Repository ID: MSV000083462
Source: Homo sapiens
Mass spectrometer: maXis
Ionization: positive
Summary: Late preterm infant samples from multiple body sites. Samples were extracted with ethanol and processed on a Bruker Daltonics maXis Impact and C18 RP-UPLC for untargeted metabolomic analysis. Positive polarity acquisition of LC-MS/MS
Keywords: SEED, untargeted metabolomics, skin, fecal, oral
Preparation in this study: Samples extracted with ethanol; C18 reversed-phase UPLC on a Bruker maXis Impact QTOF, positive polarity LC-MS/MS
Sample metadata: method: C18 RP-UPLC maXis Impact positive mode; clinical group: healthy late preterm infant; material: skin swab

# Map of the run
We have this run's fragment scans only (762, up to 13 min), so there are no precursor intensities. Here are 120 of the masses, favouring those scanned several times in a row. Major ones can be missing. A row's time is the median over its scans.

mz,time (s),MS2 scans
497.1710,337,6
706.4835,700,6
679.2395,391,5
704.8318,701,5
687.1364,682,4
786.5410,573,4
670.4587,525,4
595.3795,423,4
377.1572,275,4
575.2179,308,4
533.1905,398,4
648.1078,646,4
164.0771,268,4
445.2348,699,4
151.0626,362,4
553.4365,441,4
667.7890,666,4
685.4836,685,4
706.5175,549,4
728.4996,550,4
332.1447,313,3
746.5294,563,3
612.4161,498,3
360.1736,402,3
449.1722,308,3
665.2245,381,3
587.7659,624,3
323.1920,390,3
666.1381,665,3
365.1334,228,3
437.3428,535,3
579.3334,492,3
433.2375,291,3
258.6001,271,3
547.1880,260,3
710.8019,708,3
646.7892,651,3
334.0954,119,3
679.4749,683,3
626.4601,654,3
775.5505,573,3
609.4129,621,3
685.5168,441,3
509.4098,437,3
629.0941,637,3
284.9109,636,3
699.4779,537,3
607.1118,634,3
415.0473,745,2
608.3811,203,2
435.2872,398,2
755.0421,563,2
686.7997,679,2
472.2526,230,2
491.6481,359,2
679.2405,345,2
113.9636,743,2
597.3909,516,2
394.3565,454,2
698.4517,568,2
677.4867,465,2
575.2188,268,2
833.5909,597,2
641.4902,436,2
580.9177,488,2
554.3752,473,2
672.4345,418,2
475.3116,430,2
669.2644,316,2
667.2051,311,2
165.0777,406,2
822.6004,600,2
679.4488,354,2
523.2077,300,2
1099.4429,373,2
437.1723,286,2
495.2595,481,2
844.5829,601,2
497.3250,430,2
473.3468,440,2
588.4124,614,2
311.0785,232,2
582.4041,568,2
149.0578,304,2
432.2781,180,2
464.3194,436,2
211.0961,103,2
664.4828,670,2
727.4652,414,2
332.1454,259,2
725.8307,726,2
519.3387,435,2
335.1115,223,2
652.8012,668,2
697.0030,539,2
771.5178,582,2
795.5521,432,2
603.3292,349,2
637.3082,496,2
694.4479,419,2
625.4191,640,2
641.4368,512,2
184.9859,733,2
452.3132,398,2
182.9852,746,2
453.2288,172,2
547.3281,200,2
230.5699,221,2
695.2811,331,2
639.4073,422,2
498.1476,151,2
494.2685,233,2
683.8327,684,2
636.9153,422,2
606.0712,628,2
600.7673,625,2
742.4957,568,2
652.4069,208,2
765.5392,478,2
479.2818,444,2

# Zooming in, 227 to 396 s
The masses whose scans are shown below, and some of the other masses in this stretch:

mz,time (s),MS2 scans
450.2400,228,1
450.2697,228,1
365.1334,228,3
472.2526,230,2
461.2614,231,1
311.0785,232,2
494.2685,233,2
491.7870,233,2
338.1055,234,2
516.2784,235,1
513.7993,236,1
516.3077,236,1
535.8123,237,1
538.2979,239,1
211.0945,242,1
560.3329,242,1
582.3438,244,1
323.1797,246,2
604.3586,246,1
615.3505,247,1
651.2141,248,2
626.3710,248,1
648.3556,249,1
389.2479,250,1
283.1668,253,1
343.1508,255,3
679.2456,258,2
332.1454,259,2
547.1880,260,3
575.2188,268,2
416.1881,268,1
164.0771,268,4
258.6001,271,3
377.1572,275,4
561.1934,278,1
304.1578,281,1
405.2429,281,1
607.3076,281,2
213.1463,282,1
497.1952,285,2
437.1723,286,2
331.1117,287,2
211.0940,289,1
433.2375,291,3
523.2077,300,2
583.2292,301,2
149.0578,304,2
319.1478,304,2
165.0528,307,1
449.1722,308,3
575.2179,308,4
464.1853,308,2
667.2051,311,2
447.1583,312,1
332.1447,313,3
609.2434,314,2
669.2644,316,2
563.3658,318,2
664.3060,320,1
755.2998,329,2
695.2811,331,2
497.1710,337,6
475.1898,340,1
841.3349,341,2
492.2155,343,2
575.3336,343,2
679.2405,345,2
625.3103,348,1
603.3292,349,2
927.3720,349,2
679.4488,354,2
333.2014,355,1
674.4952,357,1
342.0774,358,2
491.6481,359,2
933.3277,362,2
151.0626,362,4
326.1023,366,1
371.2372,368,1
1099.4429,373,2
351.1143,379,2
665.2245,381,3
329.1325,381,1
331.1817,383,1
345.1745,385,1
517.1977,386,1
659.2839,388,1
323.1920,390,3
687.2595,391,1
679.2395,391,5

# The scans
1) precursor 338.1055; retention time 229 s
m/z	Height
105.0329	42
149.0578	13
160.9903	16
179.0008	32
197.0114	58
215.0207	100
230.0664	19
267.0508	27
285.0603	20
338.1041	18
Best ion formula, uncertain: C18H18NaO5+. The selected precursor is its M+1 isotope peak.

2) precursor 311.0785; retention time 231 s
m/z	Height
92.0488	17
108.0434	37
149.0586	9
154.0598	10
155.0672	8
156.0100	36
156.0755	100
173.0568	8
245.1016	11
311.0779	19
Likely Sulfadimethoxine, COc1cc(NS(=O)(=O)c2ccc(N)cc2)nc(OC)n1 (C12H14N4O4S, [M+H]+). (p = 0.78). Likely class: Benzene and substituted derivatives.
Assigned peaks: 92.0488 C6H6N+; 154.0598 C6H8N3O2+ loss of C6H7NO2S; 156.0755 C6H10N3O2+ loss of C6H5NO2S; 173.0568 C6H9N2O4+ loss of C6H6N2S; 245.1016 C12H13N4O2+ loss of H2O2S; 311.0779 C12H15N4O4S+ (precursor)
Structure candidates for C12H14N4O4S [M+H]+, most likely first: Sulfadimethoxine, COc1cc(NS(=O)(=O)c2ccc(N)cc2)nc(OC)n1, p=0.78; sulphamoprine, COc1cc(OC)nc(NS(=O)(=O)c2ccc(N)cc2)n1, p=0.09; Sulfadoxine, COc1ncnc(NS(=O)(=O)c2ccc(N)cc2)c1OC, p=0.05; none of these, p=0.08

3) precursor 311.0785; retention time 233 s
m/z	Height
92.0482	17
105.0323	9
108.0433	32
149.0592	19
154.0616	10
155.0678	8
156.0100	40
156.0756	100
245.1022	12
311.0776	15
Likely Sulfadimethoxine, COc1cc(NS(=O)(=O)c2ccc(N)cc2)nc(OC)n1 (C12H14N4O4S, [M+H]+). (p = 0.71). Likely class: Benzene and substituted derivatives. This scan alone may not settle the call.
Assigned peaks: 92.0482 C6H6N+; 149.0592 C9H9O2+ loss of C3H6N4O2S; 154.0616 C6H8N3O2+ loss of C6H7NO2S; 156.0756 C6H10N3O2+ loss of C6H5NO2S; 245.1022 C12H13N4O2+ loss of H2O2S
Structure candidates for C12H14N4O4S [M+H]+, most likely first: Sulfadimethoxine, COc1cc(NS(=O)(=O)c2ccc(N)cc2)nc(OC)n1, p=0.71; sulphamoprine, COc1cc(OC)nc(NS(=O)(=O)c2ccc(N)cc2)n1, p=0.08; Sulfadoxine, COc1ncnc(NS(=O)(=O)c2ccc(N)cc2)c1OC, p=0.04; none of these, p=0.17

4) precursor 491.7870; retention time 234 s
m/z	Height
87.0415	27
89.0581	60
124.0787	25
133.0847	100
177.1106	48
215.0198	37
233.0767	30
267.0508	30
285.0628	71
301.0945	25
Small ions: 89.0581 C4H9O2+. Possible markers: 89.0581 (polyethylene glycol unit). Formula: undetermined. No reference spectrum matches.

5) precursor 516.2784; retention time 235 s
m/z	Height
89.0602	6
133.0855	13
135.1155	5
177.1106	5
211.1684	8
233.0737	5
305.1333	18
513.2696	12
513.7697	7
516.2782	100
Small ions: 89.0602 C4H9O2+. Possible markers: 89.0602 (polyethylene glycol unit). Formula: undetermined. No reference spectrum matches.

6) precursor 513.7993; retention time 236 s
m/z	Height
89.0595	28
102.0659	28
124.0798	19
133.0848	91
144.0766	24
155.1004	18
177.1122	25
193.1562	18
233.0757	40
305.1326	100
Small ions: 89.0595 C4H9O2+. Possible markers: 89.0595 (polyethylene glycol unit). Formula: undetermined. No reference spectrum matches.

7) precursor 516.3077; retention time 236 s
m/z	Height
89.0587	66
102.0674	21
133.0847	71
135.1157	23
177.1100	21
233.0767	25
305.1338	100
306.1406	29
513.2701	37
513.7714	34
Small ions: 89.0587 C4H9O2+. Possible markers: 89.0587 (polyethylene glycol unit). Formula: undetermined. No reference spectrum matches.

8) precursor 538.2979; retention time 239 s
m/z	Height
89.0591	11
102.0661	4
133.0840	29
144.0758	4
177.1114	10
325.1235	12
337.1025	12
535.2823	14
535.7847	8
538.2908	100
Small ions: 89.0591 C4H9O2+. Possible markers: 89.0591 (polyethylene glycol unit). Formula: undetermined. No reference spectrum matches.

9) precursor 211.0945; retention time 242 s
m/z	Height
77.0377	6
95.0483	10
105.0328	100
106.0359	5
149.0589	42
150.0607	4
Likely 2-(2-Hydroxyethoxy)ethyl benzoate, O=C(OCCOCCO)c1ccccc1 (C11H14O4, [M+H]+). (p = 0.75). Likely class: Benzene and substituted derivatives.
Assigned peaks: 77.0377 C6H5+ phenyl; 95.0483 C6H7O+ loss of C5H8O3; 105.0328 C7H5O+ benzoyl; 149.0589 C9H9O2+ loss of C2H6O2
Structure candidates for C11H14O4 [M+H]+, most likely first: 2-(2-Hydroxyethoxy)ethyl benzoate, O=C(OCCOCCO)c1ccccc1, p=0.75; none of these, p=0.25

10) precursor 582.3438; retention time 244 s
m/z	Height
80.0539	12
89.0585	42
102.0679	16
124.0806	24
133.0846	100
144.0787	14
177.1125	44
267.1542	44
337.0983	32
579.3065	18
Small ions: 89.0585 C4H9O2+. Possible markers: 89.0585 (polyethylene glycol unit). Formula: undetermined. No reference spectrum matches.

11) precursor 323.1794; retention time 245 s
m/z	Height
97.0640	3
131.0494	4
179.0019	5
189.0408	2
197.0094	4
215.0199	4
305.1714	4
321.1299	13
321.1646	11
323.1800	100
The ion is C16H28NaO5+. This scan alone may not settle the call.

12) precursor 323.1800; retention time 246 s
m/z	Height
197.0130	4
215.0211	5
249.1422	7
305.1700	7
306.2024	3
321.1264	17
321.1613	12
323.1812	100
Best ion formula, uncertain: C16H28NaO5+. This scan alone may not settle the call.

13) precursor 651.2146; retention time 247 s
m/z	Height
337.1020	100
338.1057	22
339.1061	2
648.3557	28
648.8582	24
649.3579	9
Best ion formula, uncertain: C36H36NaO10+. (p = 0.87)

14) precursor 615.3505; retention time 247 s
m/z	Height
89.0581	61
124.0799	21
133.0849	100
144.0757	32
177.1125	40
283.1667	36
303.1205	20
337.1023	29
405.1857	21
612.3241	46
Small ions: 89.0581 C4H9O2+. Possible markers: 89.0581 (polyethylene glycol unit). Formula: undetermined. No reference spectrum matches.

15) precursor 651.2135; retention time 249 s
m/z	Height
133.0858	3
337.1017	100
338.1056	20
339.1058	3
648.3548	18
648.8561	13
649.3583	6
Best ion formula, uncertain: C36H36NaO10+. (p = 0.87)

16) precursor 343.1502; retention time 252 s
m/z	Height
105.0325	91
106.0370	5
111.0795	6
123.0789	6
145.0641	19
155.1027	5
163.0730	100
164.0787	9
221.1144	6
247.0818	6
The ion is C20H23O5+. This scan alone may not settle the call. (p = 0.94).
Assigned peaks: 105.0325 C7H5O+; 111.0795 C7H11O+; 123.0789 C8H11O+; 145.0641 C10H9O+ loss of C10H14O4

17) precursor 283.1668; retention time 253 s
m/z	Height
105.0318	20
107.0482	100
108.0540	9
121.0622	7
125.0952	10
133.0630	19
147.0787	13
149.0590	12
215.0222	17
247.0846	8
Best ion formula, uncertain: C19H23O2+. This scan alone may not settle the call. (p = 0.81).
Assigned peaks: 105.0318 C7H5O+ loss of C12H18O; 107.0482 C7H7O+ loss of C12H16O; 125.0952 C8H13O+ loss of C11H10O; 149.0590 C9H9O2+ loss of C10H14

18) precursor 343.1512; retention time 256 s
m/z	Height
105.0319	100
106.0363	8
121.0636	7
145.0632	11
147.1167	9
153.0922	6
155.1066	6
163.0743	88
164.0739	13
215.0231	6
[M+H]+ of C20H22O5; best candidate, uncertain: Di(propylene glycol) dibenzoate, CC(COCC(C)OC(=O)c1ccccc1)OC(=O)c1ccccc1. (p = 0.57). Likely class: Benzene and substituted derivatives.
Assigned peaks: 105.0319 C7H5O+; 121.0636 C8H9O+; 145.0632 C10H9O+ loss of C10H14O4; 147.1167 C11H15+ loss of C9H8O5; 153.0922 C9H13O2+ loss of C11H10O3; 155.1066 C9H15O2+ loss of C11H8O3; 163.0743 C10H11O2+ loss of C10H12O3
Structure candidates for C20H22O5 [M+H]+, most likely first: Di(propylene glycol) dibenzoate, CC(COCC(C)OC(=O)c1ccccc1)OC(=O)c1ccccc1, p=0.57; 2-(2-benzoyloxypropoxy)propyl benzoate, CC(COC(=O)c1ccccc1)OCC(C)OC(=O)c1ccccc1, p=0.11; 3-(3-benzoyloxypropoxy)propyl benzoate, O=C(OCCCOCCCOC(=O)c1ccccc1)c1ccccc1, p=0.10; 2-(1-benzoyloxypropan-2-yloxy)propyl benzoate, CC(COC(=O)c1ccccc1)OC(C)COC(=O)c1ccccc1, p=0.09; none of these, p=0.13

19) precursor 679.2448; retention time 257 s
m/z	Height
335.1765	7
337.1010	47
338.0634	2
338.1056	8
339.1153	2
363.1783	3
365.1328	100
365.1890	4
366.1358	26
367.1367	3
Best ion formula, uncertain: C34H40NaO13+. This ion alone may not settle the call. (p = 0.53)

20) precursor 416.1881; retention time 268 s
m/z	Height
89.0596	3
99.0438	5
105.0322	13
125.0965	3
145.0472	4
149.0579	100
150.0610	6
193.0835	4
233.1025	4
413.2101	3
Best ion formula, uncertain: C19H30NO9+. This scan alone may not settle the call. Some main peaks are unassigned, so the spectrum may be mixed.

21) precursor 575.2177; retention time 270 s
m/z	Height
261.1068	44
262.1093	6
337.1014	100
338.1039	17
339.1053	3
Best ion formula, uncertain: C31H36NaO9+. (p = 0.60).
Assigned peaks: 337.1014 C18H18NaO5+

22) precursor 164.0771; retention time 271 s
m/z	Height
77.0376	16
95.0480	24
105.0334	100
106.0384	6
The ion is C10H11O2+. The selected precursor is its M+1 isotope peak. (p = 0.93)

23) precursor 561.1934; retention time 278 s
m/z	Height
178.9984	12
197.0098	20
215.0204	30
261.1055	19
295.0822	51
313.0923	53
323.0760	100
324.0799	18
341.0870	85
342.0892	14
Tentative formulas, best first: C23H33N2O14+ 0.52. If right, neutral C23H32N2O14, [M+H]+. Assuming C23H33N2O14+: assigned product ions: 313.0923 C14H17O8+, 295.0822 C14H15O7+, 215.0204 C8H7O7+, 197.0098 C8H5O6+. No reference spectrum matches.

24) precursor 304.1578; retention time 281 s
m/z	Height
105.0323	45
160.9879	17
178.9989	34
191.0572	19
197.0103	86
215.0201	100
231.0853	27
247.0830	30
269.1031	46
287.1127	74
Likely calcium adduct ion: CaC16H26NO2+. (p = 0.56)

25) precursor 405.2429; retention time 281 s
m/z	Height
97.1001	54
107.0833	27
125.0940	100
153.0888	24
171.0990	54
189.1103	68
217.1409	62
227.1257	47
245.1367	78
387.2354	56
Losses from the precursor: H2O to 387.2354. Small ions: 97.1001 C7H13+. Formula: undetermined. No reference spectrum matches.

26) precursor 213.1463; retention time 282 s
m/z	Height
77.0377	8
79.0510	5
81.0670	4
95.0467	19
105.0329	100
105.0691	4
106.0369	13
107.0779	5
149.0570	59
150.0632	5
The ion is C12H21O3+. This scan alone may not settle the call. (p = 0.95).
Assigned peaks: 77.0377 C6H5+; 105.0329 C7H5O+; 105.0691 C8H9+

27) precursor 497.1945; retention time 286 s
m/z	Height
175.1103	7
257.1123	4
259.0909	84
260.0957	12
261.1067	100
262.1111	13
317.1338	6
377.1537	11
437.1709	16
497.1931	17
Best ion formula, uncertain: C22H34NaO11+. This scan alone may not settle the call. Some main peaks are unassigned, so the spectrum may be mixed.

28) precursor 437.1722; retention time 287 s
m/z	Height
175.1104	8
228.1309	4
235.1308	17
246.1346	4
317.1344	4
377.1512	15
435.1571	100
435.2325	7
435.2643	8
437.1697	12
Ion C20H30NaO9+, likely [M+Na]+ of C20H30O9; structure open. Some main peaks are unassigned, so the spectrum may be mixed.

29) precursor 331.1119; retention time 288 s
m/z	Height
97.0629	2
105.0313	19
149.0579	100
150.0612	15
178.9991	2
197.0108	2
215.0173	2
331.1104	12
Ion C16H20NaO6+, likely [M+Na]+ of C16H20O6; structure open. (p = 0.83).
Assigned peaks: 105.0313 C5H6NaO+; 149.0579 C7H10NaO2+ loss of C9H10O4
Structure candidates for C16H20O6 [M+Na]+, most likely first: 2-[2-(2-prop-2-enoyloxyethoxy)ethoxy]ethyl benzoate, C=CC(=O)OCCOCCOCCOC(=O)c1ccccc1, p=0.09; CCOC(=O)CC1(C2(c3ccccc3)OCCO2)OCCO1, p=0.08; none of these, p=0.83

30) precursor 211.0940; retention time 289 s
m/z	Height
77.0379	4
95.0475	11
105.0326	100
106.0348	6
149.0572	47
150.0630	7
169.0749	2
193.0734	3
Likely 2-(2-Hydroxyethoxy)ethyl benzoate, O=C(OCCOCCO)c1ccccc1 (C11H14O4, [M+H]+). (p = 0.75).
Assigned peaks: 95.0475 C6H7O+ loss of C5H8O3; 105.0326 C7H5O+ benzoyl
Structure candidates for C11H14O4 [M+H]+, most likely first: 2-(2-Hydroxyethoxy)ethyl benzoate, O=C(OCCOCCO)c1ccccc1, p=0.75; none of these, p=0.25

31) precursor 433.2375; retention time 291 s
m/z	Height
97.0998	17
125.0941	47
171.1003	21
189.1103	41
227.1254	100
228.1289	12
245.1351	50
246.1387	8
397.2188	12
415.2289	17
Losses from the precursor: H2O to 415.2289, 2 H2O to 397.2188. Small ions: 97.0998 C7H13+. Formula: undetermined. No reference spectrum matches.

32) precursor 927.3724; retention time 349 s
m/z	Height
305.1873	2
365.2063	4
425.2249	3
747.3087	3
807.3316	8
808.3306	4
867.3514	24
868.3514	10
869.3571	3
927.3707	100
Losses from the precursor: C2H4O2 to 867.3514, C6H12O6 to 747.3087. Formula: undetermined. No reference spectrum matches.

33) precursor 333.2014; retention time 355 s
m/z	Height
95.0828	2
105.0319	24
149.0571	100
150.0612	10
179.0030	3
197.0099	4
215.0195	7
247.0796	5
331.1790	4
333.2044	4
Best ion formula, uncertain: C18H30NaO4+. This ion alone may not settle the call. (p = 0.85).
Assigned peaks: 149.0571 C7H10NaO2+ loss of C11H20O2; 333.2044 C18H30NaO4+ (precursor)

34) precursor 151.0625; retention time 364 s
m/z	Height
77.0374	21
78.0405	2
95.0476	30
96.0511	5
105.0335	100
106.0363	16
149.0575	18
Ion C6H7N4O+, likely [M+H]+ of C6H6N4O; structure open. This scan alone may not settle the call. (p = 0.83)

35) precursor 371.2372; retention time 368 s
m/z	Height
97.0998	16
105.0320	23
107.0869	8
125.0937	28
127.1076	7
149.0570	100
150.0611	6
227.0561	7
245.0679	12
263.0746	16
Small ions: 107.0869 C8H11+, 97.0998 C7H13+. Formula: undetermined. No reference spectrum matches.

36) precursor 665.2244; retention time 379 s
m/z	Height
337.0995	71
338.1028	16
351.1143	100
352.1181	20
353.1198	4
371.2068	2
Tentative formulas, best first: C35H37O13+ 0.17; C28H41O18+ 0.10. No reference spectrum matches.

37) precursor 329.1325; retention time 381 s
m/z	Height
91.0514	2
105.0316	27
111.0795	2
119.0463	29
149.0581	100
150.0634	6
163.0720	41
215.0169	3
Tentative formulas, best first: C12H22N2NaO7+ 0.20. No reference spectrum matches.

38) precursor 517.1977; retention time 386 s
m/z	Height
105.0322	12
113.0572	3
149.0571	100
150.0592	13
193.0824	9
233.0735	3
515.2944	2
Tentative formulas, best first: C25H35NaO8P+ 0.13. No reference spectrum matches.

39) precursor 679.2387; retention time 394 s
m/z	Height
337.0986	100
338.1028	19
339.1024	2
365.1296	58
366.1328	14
Tentative formulas, best first: C36H39O13+ 0.15. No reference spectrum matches.

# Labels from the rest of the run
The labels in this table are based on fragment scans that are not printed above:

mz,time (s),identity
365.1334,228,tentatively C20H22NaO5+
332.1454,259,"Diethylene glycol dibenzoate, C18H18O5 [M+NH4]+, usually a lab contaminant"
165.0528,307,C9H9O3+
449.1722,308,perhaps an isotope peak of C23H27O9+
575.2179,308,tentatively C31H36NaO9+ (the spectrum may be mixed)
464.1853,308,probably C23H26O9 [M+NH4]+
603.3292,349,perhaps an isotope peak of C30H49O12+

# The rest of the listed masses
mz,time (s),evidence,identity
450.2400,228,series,"probably a PEG-type polymer or detergent, in a series with steps of C2H4O"
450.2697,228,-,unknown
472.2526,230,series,"probably a PEG-type polymer or detergent, in a series with steps of C2H4O"
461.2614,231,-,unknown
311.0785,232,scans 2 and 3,"likely Sulfadimethoxine, C12H14N4O4S [M+H]+, often an added standard"
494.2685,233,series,"probably a PEG-type polymer or detergent, in a series with steps of C2H4O"
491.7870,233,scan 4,unknown
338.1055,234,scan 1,perhaps an isotope peak of C18H18NaO5+
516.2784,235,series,"probably a PEG-type polymer or detergent, in a series with steps of C2H4O"
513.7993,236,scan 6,unknown
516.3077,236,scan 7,unknown
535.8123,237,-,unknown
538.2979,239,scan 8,unknown
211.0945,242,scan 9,"likely 2-(2-Hydroxyethoxy)ethyl benzoate, C11H14O4 [M+H]+, usually a lab contaminant"
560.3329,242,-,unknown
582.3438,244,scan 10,unknown
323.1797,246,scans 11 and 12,probably C16H28NaO5+
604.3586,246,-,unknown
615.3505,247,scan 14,unknown
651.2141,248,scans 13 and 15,tentatively C36H36NaO10+
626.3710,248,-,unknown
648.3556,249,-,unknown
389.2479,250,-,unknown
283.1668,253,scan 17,tentatively C19H23O2+
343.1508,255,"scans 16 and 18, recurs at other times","tentatively Di(propylene glycol) dibenzoate, C20H22O5 [M+H]+, usually a lab contaminant (perhaps background, or a peak's tail)"
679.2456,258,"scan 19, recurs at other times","tentatively C34H40NaO13+ (perhaps background, or a peak's tail)"
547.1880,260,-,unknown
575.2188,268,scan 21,tentatively C31H36NaO9+
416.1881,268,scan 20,tentatively C19H30NO9+ (the spectrum may be mixed)
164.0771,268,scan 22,perhaps an isotope peak of C10H11O2+
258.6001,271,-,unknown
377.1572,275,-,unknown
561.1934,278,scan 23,unknown
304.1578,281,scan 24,probably a calcium adduct ion
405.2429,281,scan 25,unknown
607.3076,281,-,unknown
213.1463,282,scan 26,probably C12H21O3+
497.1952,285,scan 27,tentatively C22H34NaO11+ (the spectrum may be mixed)
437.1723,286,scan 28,probably C20H30O9 [M+Na]+ (the spectrum may be mixed)
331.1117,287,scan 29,probably C16H20O6 [M+Na]+
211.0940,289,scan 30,"likely 2-(2-Hydroxyethoxy)ethyl benzoate, C11H14O4 [M+H]+, usually a lab contaminant"
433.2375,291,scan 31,unknown
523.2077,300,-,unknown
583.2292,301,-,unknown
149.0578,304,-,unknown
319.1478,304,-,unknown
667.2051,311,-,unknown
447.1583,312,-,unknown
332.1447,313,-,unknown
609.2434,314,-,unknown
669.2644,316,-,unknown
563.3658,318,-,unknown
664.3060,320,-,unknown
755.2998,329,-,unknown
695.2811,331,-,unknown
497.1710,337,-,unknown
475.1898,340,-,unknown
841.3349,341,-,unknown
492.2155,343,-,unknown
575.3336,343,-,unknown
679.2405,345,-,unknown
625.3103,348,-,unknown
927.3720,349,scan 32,unknown
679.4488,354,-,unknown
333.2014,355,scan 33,tentatively C18H30NaO4+
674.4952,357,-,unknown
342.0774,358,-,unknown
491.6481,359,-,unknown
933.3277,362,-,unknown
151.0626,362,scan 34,probably C6H6N4O [M+H]+
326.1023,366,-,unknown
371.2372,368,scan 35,unknown
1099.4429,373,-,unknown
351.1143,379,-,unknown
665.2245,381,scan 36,unknown
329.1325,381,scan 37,unknown
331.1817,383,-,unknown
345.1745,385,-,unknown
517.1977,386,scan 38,unknown
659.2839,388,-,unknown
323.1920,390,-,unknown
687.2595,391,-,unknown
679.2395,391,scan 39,unknown